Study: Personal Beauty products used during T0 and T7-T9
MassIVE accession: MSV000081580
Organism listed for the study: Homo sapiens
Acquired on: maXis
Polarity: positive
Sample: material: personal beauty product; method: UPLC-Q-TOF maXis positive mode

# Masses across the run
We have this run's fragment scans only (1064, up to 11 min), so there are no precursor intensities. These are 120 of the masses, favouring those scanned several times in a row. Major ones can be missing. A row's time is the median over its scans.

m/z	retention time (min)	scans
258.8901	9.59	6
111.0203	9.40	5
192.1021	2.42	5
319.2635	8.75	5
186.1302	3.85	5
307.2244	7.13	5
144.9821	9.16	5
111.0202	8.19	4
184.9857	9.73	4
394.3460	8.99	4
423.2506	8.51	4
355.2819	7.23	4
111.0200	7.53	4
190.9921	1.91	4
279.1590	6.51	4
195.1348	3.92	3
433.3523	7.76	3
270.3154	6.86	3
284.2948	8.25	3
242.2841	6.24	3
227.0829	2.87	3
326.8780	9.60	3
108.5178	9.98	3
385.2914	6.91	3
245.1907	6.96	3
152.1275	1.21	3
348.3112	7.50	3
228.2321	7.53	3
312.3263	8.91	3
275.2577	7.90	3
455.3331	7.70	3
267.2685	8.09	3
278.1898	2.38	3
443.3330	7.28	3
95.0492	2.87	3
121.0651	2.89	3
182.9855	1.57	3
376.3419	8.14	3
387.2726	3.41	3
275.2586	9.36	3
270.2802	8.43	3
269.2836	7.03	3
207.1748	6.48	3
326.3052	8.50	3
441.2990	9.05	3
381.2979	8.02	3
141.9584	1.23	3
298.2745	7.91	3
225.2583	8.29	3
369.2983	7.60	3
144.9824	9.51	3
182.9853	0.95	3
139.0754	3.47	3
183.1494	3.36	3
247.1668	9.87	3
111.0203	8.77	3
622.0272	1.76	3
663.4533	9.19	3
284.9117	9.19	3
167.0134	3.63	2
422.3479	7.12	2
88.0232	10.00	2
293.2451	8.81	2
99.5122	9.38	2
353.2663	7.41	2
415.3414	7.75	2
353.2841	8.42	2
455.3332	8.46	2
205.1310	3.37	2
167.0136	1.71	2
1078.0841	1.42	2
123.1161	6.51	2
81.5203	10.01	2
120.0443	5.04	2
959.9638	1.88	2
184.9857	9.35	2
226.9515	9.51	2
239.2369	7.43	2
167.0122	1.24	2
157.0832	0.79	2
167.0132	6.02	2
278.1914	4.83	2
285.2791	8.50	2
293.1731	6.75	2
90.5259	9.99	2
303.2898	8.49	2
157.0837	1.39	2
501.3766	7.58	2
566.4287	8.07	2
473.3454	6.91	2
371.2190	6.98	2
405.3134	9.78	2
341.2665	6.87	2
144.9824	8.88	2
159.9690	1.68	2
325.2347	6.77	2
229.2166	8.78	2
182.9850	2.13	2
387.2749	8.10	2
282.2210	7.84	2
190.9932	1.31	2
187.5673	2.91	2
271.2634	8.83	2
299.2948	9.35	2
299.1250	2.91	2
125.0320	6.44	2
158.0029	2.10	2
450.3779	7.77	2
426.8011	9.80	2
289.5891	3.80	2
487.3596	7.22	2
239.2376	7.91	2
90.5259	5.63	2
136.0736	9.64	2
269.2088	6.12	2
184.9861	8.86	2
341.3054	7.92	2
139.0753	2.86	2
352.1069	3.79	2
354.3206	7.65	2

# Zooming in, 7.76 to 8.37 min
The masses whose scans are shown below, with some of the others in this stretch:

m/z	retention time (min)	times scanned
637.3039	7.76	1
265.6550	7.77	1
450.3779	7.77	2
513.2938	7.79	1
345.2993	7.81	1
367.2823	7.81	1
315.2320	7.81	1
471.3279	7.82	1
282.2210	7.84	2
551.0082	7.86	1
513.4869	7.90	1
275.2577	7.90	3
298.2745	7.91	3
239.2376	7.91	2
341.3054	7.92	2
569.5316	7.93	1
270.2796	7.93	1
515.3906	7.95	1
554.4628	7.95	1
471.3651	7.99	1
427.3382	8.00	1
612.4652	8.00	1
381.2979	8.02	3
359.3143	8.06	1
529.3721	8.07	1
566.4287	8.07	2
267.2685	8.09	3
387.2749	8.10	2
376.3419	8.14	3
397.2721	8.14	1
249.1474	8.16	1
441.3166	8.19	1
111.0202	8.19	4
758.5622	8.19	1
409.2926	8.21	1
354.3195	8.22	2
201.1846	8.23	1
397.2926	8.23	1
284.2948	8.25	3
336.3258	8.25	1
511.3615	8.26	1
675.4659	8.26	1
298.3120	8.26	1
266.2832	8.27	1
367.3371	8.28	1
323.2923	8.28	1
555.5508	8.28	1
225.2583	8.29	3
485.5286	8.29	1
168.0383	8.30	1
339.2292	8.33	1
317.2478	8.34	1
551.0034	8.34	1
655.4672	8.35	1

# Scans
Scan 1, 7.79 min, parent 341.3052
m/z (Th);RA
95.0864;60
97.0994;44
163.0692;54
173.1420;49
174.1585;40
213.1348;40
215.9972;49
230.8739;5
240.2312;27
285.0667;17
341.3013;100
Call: Ion formula probably C21H41O3+. Possibly formed in the source. Much of the strong signal is not assigned to this ion.

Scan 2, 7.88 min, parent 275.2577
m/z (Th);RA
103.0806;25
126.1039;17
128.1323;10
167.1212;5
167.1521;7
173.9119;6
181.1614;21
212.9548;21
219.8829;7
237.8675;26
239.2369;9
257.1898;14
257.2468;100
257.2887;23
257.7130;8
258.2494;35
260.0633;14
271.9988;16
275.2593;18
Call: Ion formula probably C16H35O3+. This scan alone may not settle the call.

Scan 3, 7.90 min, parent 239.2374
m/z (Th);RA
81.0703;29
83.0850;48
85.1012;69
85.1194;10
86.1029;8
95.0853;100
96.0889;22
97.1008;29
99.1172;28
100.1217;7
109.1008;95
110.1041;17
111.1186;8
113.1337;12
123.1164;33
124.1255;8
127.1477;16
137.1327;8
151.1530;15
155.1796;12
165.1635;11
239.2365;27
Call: Composition C16H31O+; not identified further. (p = 1.00). Likely class: Fatty Acyls. Possibly formed in the source.
Peak assignments:
m/z 81.0703 C6H9+
m/z 83.0850 C6H11+
m/z 85.1012 C6H13+
m/z 95.0853 C7H11+
m/z 97.1008 C7H13+
m/z 99.1172 C7H15+
m/z 109.1008 C8H13+
m/z 113.1337 C8H17+
m/z 123.1164 C9H15+
m/z 127.1477 C9H19+
m/z 137.1327 C10H17+
m/z 155.1796 C11H23+ (loss of C5H8O)
m/z 165.1635 C12H21+ (loss of C4H10O)
m/z 239.2365 precursor

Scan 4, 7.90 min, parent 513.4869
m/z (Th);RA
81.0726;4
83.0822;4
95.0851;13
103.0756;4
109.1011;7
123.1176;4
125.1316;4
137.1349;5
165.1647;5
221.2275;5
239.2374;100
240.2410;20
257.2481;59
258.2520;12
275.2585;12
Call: Composition C32H65O4+; not identified further. (p = 1.00).
Peak assignments:
m/z 95.0851 C7H11+
m/z 103.0756 C5H11O2+
m/z 109.1011 C8H13+
m/z 123.1176 C9H15+
m/z 125.1316 C9H17+
m/z 165.1647 C12H21+
m/z 221.2275 C16H29+
m/z 239.2374 C16H31O+
m/z 257.2481 C16H33O2+
m/z 275.2585 C16H35O3+

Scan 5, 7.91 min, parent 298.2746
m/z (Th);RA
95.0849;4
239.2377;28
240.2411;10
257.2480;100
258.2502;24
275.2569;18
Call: Composition C18H36NO2+; not identified further. (p = 0.95).
Peak assignments:
m/z 95.0849 C7H11+
m/z 239.2377 C16H31O+ (loss of C2H5NO)
m/z 257.2480 C16H33O2+ (loss of C2H3N)

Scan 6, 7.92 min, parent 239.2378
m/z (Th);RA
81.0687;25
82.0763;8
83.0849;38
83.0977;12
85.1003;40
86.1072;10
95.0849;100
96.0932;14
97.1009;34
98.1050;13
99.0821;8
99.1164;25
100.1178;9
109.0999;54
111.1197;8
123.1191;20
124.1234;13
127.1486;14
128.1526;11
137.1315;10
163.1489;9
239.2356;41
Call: Composition C16H31O+; not identified further. (p = 1.00). Likely class: Fatty Acyls. Possibly formed in the source.
Peak assignments:
m/z 81.0687 C6H9+
m/z 83.0849 C6H11+
m/z 85.1003 C6H13+
m/z 95.0849 C7H11+
m/z 97.1009 C7H13+
m/z 99.1164 C7H15+
m/z 109.0999 C8H13+
m/z 127.1486 C9H19+
m/z 137.1315 C10H17+
m/z 239.2356 precursor

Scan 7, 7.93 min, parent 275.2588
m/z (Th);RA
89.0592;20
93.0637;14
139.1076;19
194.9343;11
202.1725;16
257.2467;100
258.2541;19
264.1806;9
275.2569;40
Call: Ion formula probably C16H35O3+. Possibly formed in the source. (p = 0.87).
Peak assignments:
m/z 257.2467 C16H33O2+ (loss of H2O)
m/z 275.2569 precursor

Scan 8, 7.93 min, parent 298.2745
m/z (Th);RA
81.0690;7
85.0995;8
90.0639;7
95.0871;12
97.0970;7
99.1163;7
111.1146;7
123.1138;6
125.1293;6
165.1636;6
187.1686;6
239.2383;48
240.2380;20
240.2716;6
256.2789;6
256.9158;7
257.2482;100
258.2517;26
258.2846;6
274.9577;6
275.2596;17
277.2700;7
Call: Ion formula probably C18H36NO2+. This scan alone may not settle the call. (p = 0.88).
Peak assignments:
m/z 81.0690 C6H9+
m/z 99.1163 C7H15+
m/z 165.1636 C12H21+
m/z 187.1686 C11H23O2+
m/z 239.2383 C16H31O+ (loss of C2H5NO)
m/z 257.2482 C16H33O2+ (loss of C2H3N)

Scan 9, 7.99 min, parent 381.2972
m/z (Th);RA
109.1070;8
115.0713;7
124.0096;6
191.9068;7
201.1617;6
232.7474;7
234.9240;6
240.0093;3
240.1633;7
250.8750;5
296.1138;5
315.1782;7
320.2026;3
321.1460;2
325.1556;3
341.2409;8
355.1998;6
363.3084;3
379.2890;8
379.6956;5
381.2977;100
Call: Composition C21H42NaO4+; not identified further. Another ion of the same compound would help confirm this.

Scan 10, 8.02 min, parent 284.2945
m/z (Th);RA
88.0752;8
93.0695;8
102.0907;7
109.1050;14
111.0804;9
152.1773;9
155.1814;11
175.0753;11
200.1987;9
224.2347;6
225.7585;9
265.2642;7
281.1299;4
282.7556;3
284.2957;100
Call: Ion formula probably C18H38NO+.

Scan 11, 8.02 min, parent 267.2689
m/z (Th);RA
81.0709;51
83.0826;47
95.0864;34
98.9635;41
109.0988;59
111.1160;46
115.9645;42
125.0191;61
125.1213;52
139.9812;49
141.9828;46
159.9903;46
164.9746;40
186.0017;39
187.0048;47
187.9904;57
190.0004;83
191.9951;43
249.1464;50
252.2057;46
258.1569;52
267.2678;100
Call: Composition C18H35O+; not identified further. This scan alone may not settle the call. Much of the strong signal is not assigned to this ion.

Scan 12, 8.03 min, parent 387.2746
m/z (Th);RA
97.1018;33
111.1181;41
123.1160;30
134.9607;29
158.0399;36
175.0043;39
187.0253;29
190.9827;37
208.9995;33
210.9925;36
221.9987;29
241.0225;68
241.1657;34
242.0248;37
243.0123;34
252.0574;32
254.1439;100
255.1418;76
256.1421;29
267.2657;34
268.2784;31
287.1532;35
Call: No confident match or formula.

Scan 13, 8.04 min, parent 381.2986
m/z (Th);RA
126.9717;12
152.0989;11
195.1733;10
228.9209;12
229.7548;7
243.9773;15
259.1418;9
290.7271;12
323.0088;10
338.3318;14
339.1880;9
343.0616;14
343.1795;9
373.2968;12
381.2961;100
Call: Ion formula probably C21H42NaO4+. Another ion of the same compound would help confirm this.

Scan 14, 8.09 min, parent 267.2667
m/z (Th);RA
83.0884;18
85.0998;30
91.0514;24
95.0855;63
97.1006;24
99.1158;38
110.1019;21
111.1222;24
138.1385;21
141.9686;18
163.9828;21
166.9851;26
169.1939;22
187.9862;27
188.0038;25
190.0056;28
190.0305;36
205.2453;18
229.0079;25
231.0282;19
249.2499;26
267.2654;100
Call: Composition C18H35O+; not identified further. This scan alone may not settle the call. Much of the strong signal is not assigned to this ion.

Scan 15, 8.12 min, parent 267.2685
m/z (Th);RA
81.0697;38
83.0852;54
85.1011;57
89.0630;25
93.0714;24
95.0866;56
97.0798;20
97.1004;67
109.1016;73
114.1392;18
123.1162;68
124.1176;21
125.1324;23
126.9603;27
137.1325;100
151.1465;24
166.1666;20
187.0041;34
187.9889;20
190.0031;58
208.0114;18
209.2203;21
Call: Composition C18H35O+; not identified further. (p = 1.00).
Peak assignments:
m/z 81.0697 C6H9+
m/z 83.0852 C6H11+
m/z 85.1011 C6H13+
m/z 95.0866 C7H11+
m/z 97.1004 C7H13+
m/z 109.1016 C8H13+
m/z 123.1162 C9H15+
m/z 125.1324 C9H17+
m/z 137.1325 C10H17+

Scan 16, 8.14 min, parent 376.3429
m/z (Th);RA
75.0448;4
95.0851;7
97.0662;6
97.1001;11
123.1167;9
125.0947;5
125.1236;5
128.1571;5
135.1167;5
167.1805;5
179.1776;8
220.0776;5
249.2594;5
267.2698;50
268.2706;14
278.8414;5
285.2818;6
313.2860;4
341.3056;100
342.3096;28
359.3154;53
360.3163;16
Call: Likely the lipid MG 18:0 (C21H42O4, [M+NH4]+). (p = 0.71).
Peak assignments:
m/z 75.0448 C3H7O2+
m/z 95.0851 C7H11+
m/z 97.1001 C7H13+
m/z 123.1167 C9H15+
m/z 125.0947 C8H13O+
m/z 135.1167 C10H15+
m/z 167.1805 C12H23+
m/z 249.2594 C18H33+
m/z 267.2698 C18H35O+
m/z 341.3056 C21H41O3+ (loss of H2O + NH3)
m/z 359.3154 C21H43O4+ (loss of NH3)

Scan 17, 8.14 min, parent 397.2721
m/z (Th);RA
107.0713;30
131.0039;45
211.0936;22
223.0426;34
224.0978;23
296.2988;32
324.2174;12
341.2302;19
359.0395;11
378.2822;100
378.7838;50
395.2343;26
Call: Comes out with scan 16, and the two masses fit one molecule, C21H42O4, as [M+NH4]+ there and [M+K]+ here. That would make the ion C21H42KO4+.

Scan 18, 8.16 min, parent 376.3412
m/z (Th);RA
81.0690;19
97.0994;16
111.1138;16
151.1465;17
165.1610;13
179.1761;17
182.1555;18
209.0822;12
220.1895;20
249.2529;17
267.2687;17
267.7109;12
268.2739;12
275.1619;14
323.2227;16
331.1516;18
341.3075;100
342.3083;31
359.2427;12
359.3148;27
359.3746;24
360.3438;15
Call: Tentatively the lipid MG 18:0 (C21H42O4, [M+NH4]+).

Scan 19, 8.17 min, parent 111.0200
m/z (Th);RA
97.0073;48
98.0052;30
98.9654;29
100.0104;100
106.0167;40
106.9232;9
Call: Ion formula probably C2H8O3P+. This scan alone may not settle the call. Much of the strong signal is not assigned to this ion.

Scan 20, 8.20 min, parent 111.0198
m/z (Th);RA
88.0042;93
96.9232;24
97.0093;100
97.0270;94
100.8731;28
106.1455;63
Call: Ion formula probably C2H8O3P+. This scan alone may not settle the call. Much of the strong signal is not assigned to this ion.

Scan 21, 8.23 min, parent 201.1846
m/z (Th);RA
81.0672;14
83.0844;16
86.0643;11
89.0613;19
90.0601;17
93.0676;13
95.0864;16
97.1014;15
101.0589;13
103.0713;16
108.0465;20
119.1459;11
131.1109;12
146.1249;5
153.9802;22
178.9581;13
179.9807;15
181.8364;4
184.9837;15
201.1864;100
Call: Ion formula probably C12H25O2+.

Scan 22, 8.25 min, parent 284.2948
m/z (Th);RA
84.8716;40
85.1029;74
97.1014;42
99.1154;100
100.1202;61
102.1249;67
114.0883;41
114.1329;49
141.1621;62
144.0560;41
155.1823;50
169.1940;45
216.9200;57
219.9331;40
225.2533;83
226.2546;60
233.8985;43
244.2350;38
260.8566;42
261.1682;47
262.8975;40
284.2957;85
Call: Ion formula probably C18H38NO+. Much of the strong signal is not assigned to this ion.

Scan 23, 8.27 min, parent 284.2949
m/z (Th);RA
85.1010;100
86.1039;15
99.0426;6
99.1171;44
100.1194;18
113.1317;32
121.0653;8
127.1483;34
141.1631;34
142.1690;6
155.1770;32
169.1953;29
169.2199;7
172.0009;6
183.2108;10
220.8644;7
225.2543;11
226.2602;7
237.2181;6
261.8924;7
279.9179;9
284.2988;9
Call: Composition C18H38NO+; not identified further. (p = 0.99).
Peak assignments:
m/z 85.1010 C6H13+
m/z 99.1171 C7H15+
m/z 113.1317 C8H17+
m/z 127.1483 C9H19+
m/z 141.1631 C10H21+
m/z 169.1953 C12H25+
m/z 183.2108 C13H27+

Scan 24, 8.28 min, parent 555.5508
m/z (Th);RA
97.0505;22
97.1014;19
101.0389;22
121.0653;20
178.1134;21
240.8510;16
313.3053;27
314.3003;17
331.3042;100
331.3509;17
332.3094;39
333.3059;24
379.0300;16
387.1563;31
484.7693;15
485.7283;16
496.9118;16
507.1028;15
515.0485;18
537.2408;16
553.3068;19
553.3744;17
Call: Unassigned.

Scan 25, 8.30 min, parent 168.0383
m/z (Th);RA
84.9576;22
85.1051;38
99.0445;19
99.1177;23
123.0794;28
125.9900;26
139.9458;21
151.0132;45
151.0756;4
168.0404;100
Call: Losses from the precursor: C3H6 to 125.9900.

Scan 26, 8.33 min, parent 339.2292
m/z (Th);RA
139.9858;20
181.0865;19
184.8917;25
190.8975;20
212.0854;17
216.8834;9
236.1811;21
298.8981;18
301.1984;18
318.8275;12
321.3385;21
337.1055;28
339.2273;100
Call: Composition C21H32NaO2+; not identified further. Another ion of the same compound would help confirm this.

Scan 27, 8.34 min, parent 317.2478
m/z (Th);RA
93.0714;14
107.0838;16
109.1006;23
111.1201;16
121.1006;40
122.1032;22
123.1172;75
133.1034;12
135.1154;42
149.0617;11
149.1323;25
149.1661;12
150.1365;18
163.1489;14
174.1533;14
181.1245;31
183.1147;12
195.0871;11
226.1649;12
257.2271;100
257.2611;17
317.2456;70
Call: Composition C21H33O2+; not identified further. (p = 0.99).
Structure candidates for C21H32O2 [M+H]+, most likely first:
Methyl levopimarate, COC(=O)C1(C)CCCC2(C)C3CC=C(C(C)C)C=C3CCC12 (14%)
COC(=O)C1(C)CCCC2(C)C3CCC(=C(C)C)C=C3CCC12 (10%)
Methyl pimarate, C=CC1(C)C=C2CCC3C(C)(C(=O)OC)CCCC3(C)C2CC1 (6%)
not listed (70%)
Peak assignments:
m/z 109.1006 C8H13+
m/z 121.1006 C9H13+
m/z 123.1172 C9H15+
m/z 135.1154 C10H15+
m/z 149.1323 C11H17+
m/z 163.1489 C12H19+
m/z 257.2271 C19H29+ (loss of C2H4O2)
m/z 317.2456 precursor

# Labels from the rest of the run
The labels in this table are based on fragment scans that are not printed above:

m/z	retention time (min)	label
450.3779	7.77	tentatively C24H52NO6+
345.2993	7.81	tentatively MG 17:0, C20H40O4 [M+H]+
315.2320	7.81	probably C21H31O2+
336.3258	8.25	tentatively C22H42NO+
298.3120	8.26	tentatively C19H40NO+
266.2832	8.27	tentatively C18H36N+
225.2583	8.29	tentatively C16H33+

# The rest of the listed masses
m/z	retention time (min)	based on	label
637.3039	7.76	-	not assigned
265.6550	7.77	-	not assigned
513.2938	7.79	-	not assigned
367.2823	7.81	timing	probably [M+Na]+ of the molecule that gives 345.2993 (tentatively MG 17:0)
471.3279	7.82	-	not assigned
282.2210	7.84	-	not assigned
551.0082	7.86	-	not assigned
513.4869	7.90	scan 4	C32H65O4+
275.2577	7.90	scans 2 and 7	tentatively C16H35O3+
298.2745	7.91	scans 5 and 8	C18H36NO2+
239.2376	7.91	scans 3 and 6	C16H31O+
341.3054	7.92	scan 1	tentatively C21H41O3+ (the spectrum may be mixed)
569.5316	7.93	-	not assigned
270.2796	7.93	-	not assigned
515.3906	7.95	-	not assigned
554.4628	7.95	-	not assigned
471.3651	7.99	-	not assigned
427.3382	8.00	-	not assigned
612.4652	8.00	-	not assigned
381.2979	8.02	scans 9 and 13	probably C21H42NaO4+
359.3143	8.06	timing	probably [M+H]+ of the molecule that gives 376.3419 (likely MG 18:0)
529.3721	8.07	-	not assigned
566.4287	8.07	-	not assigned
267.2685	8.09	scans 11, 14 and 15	probably C18H35O+ (the spectrum may be mixed)
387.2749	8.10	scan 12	not assigned
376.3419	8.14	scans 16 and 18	likely MG 18:0, C21H42O4 [M+NH4]+
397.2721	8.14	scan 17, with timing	probably [M+K]+ of the molecule that gives 376.3419 (likely MG 18:0)
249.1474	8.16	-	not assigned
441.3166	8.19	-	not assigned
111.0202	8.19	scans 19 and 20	tentatively C2H8O3P+ (the spectrum may be mixed)
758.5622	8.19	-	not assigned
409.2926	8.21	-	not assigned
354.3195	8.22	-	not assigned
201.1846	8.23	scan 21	tentatively C12H25O2+
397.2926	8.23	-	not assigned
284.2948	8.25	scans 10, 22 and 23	tentatively C18H38NO+
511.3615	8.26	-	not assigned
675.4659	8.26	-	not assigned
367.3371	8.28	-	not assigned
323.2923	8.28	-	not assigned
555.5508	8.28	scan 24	not assigned
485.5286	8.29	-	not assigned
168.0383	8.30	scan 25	not assigned
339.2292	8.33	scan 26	probably C21H32NaO2+
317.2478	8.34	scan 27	C21H33O2+
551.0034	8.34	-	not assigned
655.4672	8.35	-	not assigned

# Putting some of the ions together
- At 7.81 min, 2 masses probably come from one molecule, tentatively MG 17:0 (C20H40O4): 345.2993 [M+H]+ and 367.2823 [M+Na]+.
- At 8.14 min, 3 masses probably come from one molecule, likely MG 18:0 (C21H42O4): 376.3419 [M+NH4]+, 359.3143 [M+H]+ and 397.2721 [M+K]+.